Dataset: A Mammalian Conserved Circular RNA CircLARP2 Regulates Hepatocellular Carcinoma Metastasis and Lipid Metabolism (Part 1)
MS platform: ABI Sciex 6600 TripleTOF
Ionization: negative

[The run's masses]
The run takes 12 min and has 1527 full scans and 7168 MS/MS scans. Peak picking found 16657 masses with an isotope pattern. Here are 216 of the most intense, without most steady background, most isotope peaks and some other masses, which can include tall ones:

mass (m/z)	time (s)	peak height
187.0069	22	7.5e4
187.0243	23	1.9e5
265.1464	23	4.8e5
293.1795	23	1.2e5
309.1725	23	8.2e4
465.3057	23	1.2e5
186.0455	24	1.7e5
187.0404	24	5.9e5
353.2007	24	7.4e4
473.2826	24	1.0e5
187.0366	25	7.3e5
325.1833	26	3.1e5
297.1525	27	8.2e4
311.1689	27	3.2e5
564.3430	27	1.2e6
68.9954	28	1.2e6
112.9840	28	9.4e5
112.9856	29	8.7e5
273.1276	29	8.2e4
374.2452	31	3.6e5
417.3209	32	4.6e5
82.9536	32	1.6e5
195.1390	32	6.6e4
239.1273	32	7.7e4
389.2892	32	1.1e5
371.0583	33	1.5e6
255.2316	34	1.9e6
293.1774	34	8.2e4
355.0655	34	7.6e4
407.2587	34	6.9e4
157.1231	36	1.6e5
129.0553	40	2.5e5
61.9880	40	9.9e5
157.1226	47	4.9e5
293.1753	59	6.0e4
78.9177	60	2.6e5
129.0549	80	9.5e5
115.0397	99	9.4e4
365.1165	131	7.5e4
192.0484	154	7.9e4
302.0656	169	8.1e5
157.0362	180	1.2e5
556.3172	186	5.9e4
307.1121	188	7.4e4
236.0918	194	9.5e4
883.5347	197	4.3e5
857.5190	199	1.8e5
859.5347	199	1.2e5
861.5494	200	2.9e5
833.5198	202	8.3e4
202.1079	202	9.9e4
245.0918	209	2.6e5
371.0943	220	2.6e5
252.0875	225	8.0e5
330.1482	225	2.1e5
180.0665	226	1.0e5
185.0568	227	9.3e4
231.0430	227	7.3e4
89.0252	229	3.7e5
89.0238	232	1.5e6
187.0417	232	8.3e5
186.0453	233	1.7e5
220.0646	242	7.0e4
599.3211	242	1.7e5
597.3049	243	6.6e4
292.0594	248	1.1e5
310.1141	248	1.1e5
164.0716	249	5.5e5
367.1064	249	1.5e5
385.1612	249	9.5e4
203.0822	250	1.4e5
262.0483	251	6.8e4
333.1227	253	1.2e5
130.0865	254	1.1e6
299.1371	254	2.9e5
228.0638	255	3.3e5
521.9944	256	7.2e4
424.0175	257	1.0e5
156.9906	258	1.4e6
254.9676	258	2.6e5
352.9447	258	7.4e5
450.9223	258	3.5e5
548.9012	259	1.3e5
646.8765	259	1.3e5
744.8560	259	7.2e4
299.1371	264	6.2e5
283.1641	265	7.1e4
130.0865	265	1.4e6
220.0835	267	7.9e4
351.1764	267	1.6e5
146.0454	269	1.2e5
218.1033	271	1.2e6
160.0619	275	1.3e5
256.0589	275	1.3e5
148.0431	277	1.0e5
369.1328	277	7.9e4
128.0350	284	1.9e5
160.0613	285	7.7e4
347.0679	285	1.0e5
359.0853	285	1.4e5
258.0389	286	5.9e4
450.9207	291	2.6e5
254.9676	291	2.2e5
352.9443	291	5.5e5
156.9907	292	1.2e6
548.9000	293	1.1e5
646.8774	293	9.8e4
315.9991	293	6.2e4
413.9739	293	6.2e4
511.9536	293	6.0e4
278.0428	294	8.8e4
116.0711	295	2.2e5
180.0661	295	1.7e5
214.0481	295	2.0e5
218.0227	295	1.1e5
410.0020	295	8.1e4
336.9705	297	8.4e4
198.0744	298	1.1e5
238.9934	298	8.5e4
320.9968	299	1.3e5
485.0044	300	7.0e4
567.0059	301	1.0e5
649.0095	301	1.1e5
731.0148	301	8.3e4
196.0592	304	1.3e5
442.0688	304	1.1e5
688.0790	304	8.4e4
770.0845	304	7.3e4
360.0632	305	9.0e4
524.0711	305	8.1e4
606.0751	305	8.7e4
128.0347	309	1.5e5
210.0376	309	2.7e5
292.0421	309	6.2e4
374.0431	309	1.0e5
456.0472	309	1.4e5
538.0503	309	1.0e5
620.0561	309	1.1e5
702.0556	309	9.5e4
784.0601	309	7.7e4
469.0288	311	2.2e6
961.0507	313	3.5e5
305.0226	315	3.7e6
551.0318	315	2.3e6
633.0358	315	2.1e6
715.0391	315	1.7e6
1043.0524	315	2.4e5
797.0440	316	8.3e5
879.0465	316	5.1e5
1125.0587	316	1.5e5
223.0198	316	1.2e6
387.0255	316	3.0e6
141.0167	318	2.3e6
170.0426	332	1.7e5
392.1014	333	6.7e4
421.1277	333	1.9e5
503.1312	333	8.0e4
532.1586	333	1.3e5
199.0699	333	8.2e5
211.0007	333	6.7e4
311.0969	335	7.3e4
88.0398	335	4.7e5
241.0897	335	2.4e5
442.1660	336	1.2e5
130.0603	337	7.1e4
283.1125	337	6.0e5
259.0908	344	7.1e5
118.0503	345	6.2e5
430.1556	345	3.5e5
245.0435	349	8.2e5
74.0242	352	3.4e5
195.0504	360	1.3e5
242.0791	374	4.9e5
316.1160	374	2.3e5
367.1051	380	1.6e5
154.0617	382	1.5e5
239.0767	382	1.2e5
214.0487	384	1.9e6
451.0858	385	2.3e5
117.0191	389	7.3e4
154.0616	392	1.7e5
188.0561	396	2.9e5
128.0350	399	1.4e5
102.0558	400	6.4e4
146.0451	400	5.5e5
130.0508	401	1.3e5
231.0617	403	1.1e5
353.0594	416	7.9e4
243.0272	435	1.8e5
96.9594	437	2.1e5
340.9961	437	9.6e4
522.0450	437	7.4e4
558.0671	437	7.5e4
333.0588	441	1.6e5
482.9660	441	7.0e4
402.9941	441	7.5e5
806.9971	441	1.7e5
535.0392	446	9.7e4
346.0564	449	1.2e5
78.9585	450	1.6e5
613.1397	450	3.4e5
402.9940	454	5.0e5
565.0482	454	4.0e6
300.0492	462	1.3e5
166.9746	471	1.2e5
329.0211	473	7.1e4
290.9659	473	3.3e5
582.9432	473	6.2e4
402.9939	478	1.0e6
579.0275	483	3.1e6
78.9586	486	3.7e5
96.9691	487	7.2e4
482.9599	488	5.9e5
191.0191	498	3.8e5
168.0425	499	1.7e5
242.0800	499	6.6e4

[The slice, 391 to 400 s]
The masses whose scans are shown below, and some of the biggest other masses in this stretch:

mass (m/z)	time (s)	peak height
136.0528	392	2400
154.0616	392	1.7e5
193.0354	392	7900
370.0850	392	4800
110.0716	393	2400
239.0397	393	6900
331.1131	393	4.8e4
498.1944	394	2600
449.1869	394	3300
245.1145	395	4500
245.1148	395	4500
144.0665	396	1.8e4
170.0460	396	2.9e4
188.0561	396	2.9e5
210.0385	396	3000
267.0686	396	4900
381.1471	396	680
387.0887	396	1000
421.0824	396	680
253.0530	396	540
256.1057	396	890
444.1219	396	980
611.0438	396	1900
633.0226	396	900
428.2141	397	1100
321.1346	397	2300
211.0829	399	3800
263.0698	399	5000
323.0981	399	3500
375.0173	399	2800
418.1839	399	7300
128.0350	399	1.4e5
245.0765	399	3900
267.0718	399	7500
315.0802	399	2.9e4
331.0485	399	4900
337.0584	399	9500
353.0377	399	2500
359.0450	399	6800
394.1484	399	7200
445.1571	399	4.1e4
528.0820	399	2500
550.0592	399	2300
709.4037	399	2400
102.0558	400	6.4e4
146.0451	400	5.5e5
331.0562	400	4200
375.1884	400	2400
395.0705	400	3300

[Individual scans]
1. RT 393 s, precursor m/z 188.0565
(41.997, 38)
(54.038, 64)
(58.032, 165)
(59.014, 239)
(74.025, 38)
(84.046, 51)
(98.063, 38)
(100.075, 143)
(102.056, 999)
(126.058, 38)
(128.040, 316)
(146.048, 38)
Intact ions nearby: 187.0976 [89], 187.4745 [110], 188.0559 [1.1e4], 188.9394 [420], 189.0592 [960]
[M-H]- of N-acetyl-dl-glutamic acid (C7H11NO5); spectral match. CC(O)=NC(CCC(=O)O)C(=O)O.
Fragment ions:
  41.997: CNO-
  59.014: C2H3O2- acetate or sugar cross-ring ion
  74.025: C2H4NO2- glycinate
  84.046: C4H6NO-
  100.075: C5H10NO- (loss of C2O4)
  102.056: C4H8NO2- (loss of C3H2O3)

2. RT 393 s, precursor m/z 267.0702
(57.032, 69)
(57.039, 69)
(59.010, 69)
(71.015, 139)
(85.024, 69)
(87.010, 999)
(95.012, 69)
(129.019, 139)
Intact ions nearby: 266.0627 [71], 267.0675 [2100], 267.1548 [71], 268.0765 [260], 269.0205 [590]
Tentative composition C9H15O9-. This ion alone may not settle the call. Confidence 0.73.
Fragment ions:
  87.010: C3H3O3-
  129.019: C5H5O4-

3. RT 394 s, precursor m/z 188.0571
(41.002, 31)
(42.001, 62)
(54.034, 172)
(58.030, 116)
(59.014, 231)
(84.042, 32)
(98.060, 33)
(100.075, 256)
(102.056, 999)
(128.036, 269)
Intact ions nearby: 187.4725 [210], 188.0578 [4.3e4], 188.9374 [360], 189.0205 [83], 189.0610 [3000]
Neutral formula C7H11NO5 ([M-H]-); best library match N-acetyl-dl-glutamic acid, SMILES CC(O)=NC(CCC(=O)O)C(=O)O.
Fragment ions:
  41.002: C2HO-
  54.034: C3H4N-
  58.030: C2H4NO-
  59.014: C2H3O2- acetate or sugar cross-ring ion
  98.060: C5H8NO- (loss of C2H2O4)
  100.075: C5H10NO- (loss of C2O4)
  102.056: C4H8NO2- (loss of C3H2O3)
  128.036: C5H6NO3- (*CC(N=C(C)O)C(=O)O)

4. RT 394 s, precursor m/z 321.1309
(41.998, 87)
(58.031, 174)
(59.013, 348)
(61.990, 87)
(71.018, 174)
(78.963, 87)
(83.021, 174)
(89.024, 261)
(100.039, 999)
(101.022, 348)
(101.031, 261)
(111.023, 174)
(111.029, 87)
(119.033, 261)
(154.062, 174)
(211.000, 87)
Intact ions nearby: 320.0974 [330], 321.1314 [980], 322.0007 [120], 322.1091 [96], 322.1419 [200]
Low-mass fragments fit 89.024 C3H5O3-, 59.013 C2H3O2-. Often a marker: 89.024 (lactate); isomers are possible. No confident formula. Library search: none.

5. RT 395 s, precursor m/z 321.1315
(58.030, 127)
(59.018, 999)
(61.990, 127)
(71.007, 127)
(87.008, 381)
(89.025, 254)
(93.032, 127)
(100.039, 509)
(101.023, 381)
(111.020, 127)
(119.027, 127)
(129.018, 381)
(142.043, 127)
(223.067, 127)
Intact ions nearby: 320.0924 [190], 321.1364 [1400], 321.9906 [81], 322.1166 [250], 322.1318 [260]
Low-mass fragments fit 87.008 C3H3O3-, 58.030 C2H4NO-. No confident formula. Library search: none.

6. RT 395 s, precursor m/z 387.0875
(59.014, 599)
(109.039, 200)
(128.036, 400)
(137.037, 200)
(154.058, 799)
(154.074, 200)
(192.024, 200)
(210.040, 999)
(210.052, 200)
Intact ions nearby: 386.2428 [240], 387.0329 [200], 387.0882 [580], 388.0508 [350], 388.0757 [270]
Low-mass fragments fit 59.014 C2H3O2-. No confident formula. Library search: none. The spectrum may be mixed.

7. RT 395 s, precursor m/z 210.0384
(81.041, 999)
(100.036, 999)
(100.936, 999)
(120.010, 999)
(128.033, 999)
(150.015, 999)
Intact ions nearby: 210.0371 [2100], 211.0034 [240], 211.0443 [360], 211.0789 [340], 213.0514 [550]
Ion formula C7H9NNaO5-; adduct and structure open. This ion alone may not settle the call. Much of the strong signal is not assigned to this ion.

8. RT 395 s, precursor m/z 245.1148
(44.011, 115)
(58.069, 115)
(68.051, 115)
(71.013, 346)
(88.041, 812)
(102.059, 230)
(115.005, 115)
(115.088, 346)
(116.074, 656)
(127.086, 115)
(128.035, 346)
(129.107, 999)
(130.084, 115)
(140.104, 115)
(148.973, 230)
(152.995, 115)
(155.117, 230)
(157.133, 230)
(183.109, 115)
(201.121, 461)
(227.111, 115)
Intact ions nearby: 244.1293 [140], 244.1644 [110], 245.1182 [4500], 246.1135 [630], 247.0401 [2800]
Ion C10H17N2O5-, likely [M-H]- of C10H18N2O5; structure open.

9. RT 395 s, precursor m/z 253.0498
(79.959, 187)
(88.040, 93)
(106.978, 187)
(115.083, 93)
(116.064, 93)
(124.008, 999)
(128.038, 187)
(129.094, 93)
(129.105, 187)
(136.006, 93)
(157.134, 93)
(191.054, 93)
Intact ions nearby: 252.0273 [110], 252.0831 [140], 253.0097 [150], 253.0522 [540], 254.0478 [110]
Mass differences fit C5H7NO3 to 124.008. Low-mass fragments fit 88.040 C3H6NO2-. Tentative formulas, best first: C10H10ClN4O2-, score 0.21. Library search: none.

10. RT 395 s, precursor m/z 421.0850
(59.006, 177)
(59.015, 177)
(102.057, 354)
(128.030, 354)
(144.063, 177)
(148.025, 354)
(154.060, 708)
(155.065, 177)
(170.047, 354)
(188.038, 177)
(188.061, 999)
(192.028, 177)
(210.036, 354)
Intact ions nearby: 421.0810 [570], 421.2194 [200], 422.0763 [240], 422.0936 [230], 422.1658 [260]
Low-mass fragments fit 102.057 C4H8NO2-, 59.015 C2H3O2-. No confident formula. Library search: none. The spectrum may be mixed.

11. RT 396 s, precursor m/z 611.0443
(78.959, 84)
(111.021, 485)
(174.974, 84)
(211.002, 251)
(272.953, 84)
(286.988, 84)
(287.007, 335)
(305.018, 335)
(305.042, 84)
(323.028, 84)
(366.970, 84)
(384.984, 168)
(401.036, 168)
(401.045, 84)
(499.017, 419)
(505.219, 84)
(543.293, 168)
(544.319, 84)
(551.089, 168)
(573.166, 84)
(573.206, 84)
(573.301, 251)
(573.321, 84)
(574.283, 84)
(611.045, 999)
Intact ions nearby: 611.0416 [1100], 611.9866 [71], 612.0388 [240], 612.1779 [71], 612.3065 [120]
Tentative composition C18H21N4O16P2-. A better scan would help confirm this. Confidence 0.75.
Fragment ions:
  78.959: O3P-
  611.045: C18H21N4O16P2- precursor

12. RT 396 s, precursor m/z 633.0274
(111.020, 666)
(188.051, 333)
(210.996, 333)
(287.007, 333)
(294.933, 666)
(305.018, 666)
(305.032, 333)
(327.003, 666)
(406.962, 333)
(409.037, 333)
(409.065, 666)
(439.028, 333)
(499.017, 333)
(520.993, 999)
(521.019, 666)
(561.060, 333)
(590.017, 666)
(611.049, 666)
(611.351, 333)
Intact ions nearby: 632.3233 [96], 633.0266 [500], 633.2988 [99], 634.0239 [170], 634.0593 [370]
Tentative composition C18H20N4NaO16P2-. This ion alone may not settle the call. Confidence 0.77.
Fragment ions:
  111.020: C4H3N2O2-
  590.017: C17H19N3NaO15P2- (loss of HNCO)

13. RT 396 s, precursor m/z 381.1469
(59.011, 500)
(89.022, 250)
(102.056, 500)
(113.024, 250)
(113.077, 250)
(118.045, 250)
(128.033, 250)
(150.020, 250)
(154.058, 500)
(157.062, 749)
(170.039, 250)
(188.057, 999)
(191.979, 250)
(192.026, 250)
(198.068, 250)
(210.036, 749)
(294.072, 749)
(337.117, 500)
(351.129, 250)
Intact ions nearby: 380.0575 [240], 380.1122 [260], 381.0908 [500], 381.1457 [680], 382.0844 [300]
Low-mass fragments fit 113.024 C5H5O3-, 102.056 C4H8NO2-. Often a marker: 113.024 (hexuronic acid or hexose fragment); isomers are possible. No confident formula. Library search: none.

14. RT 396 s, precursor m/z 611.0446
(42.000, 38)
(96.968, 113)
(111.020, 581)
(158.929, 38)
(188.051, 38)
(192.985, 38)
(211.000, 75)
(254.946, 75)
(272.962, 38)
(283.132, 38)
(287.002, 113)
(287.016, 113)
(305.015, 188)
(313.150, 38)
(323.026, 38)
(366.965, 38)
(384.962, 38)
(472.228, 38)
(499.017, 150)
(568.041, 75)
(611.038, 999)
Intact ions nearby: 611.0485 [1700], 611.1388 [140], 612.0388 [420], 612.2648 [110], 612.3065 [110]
Tentative composition C18H21N4O16P2-. Confidence 0.77.
Fragment ions:
  42.000: CNO-
  111.020: C4H3N2O2-
  568.041: C17H20N3O15P2- (loss of HNCO)
  611.038: C18H21N4O16P2- precursor

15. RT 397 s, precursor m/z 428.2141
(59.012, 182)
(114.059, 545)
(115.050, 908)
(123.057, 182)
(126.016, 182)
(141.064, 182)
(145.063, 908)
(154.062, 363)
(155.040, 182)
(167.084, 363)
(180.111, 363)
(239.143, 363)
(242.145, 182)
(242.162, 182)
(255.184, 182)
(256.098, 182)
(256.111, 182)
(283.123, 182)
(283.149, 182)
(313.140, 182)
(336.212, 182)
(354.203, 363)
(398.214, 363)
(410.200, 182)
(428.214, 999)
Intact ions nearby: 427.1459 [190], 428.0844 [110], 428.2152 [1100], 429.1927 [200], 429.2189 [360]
Ion C18H30N5O7-, likely [M-H]- of C18H31N5O7; structure open. A better scan would help confirm this. Confidence 0.87.
Fragment ions:
  115.050: C4H7N2O2-
  123.057: C6H7N2O-
  154.062: C6H8N3O2-
  242.145: C6H20N5O5-
  242.162: C10H20N5O2-
  256.098: C15H14NO3-
  313.140: C14H21N2O6-
  354.203: C17H28N3O5- (loss of CH2N2O2)
  428.214: C18H30N5O7- precursor

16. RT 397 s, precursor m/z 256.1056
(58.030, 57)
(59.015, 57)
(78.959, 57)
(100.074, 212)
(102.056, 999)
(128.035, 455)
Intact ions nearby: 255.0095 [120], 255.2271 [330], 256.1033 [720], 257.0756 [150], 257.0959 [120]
Low-mass fragments fit 102.056 C4H8NO2-, 59.015 C2H3O2-, 58.030 C2H4NO-. No confident formula. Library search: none.

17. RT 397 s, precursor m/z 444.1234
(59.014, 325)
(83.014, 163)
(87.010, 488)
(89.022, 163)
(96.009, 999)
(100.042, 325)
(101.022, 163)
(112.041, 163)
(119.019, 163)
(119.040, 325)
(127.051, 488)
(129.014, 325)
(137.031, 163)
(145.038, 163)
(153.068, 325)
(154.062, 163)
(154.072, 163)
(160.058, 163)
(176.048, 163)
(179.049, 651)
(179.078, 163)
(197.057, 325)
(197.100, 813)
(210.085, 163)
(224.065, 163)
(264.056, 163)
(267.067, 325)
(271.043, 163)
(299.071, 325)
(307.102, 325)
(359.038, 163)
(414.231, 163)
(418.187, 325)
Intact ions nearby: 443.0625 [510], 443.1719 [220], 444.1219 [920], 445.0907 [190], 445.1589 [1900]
Low-mass fragments fit 112.041 C5H6NO2-, 100.042 C4H6NO2-, 87.010 C3H3O3-, 83.014 C4H3O2-, 59.014 C2H3O2-. Tentative formulas, best first: C21H22N3O6S-, score 0.33. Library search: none.

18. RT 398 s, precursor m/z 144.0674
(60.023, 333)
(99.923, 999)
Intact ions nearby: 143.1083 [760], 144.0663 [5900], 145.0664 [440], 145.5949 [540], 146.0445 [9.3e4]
Ion formula C6H10NO3-; adduct and structure open. A better scan would help confirm this. Much of the strong signal is not assigned to this ion.

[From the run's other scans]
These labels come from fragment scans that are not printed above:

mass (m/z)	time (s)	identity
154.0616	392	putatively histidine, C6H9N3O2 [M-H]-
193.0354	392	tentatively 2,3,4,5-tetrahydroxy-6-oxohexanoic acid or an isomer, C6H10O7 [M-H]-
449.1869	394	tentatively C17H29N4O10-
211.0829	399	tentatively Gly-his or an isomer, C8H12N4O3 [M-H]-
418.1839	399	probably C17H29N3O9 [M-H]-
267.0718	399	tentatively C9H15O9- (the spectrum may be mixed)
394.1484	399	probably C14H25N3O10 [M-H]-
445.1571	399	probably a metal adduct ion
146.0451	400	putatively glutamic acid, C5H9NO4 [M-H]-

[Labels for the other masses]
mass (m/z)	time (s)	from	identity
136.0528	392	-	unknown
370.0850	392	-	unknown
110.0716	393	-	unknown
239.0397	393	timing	probably [M+HCOO]- of the molecule that gives 193.0354 (tentatively 2,3,4,5-tetrahydroxy-6-oxohexanoic acid or an isomer)
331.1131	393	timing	probably [2M+Na-2H]- of the molecule that gives 154.0616 (putatively histidine)
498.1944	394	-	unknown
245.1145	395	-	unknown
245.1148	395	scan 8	probably C10H18N2O5 [M-H]-
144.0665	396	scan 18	probably C6H10NO3- (the spectrum may be mixed)
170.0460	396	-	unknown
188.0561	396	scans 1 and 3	putatively N-acetyl-dl-glutamic acid, C7H11NO5 [M-H]-
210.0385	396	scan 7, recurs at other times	probably C7H9NNaO5- (the spectrum may be mixed) (perhaps background, or a peak's tail)
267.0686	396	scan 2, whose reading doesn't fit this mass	unknown
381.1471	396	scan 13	unknown
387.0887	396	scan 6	unknown
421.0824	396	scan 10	unknown
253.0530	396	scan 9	unknown
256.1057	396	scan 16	unknown
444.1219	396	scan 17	unknown
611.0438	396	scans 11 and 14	tentatively C18H21N4O16P2-
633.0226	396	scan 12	tentatively C18H20N4NaO16P2-
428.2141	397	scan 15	probably C18H31N5O7 [M-H]-
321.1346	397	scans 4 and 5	unknown
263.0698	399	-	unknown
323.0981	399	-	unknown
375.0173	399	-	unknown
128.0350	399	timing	probably [M-H-H2O]- of the molecule that gives 146.0451 (putatively glutamic acid)
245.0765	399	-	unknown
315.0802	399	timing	probably [2M+Na-2H]- of the molecule that gives 146.0451 (putatively glutamic acid)
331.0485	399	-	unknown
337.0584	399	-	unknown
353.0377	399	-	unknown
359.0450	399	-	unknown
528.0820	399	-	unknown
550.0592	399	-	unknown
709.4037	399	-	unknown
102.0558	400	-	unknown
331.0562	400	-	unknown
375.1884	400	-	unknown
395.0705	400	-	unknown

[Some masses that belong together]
- At 392 s, 2 masses probably come from one molecule, putatively histidine (C6H9N3O2): 154.0616 [M-H]- and 331.1131 [2M+Na-2H]-.
- At 392 s, 2 masses probably come from one molecule, tentatively 2,3,4,5-tetrahydroxy-6-oxohexanoic acid or an isomer (C6H10O7): 193.0354 [M-H]- and 239.0397 [M+HCOO]-.
- At 400 s, 3 masses probably come from one molecule, putatively glutamic acid (C5H9NO4): 146.0451 [M-H]-, 128.0350 [M-H-H2O]- and 315.0802 [2M+Na-2H]-.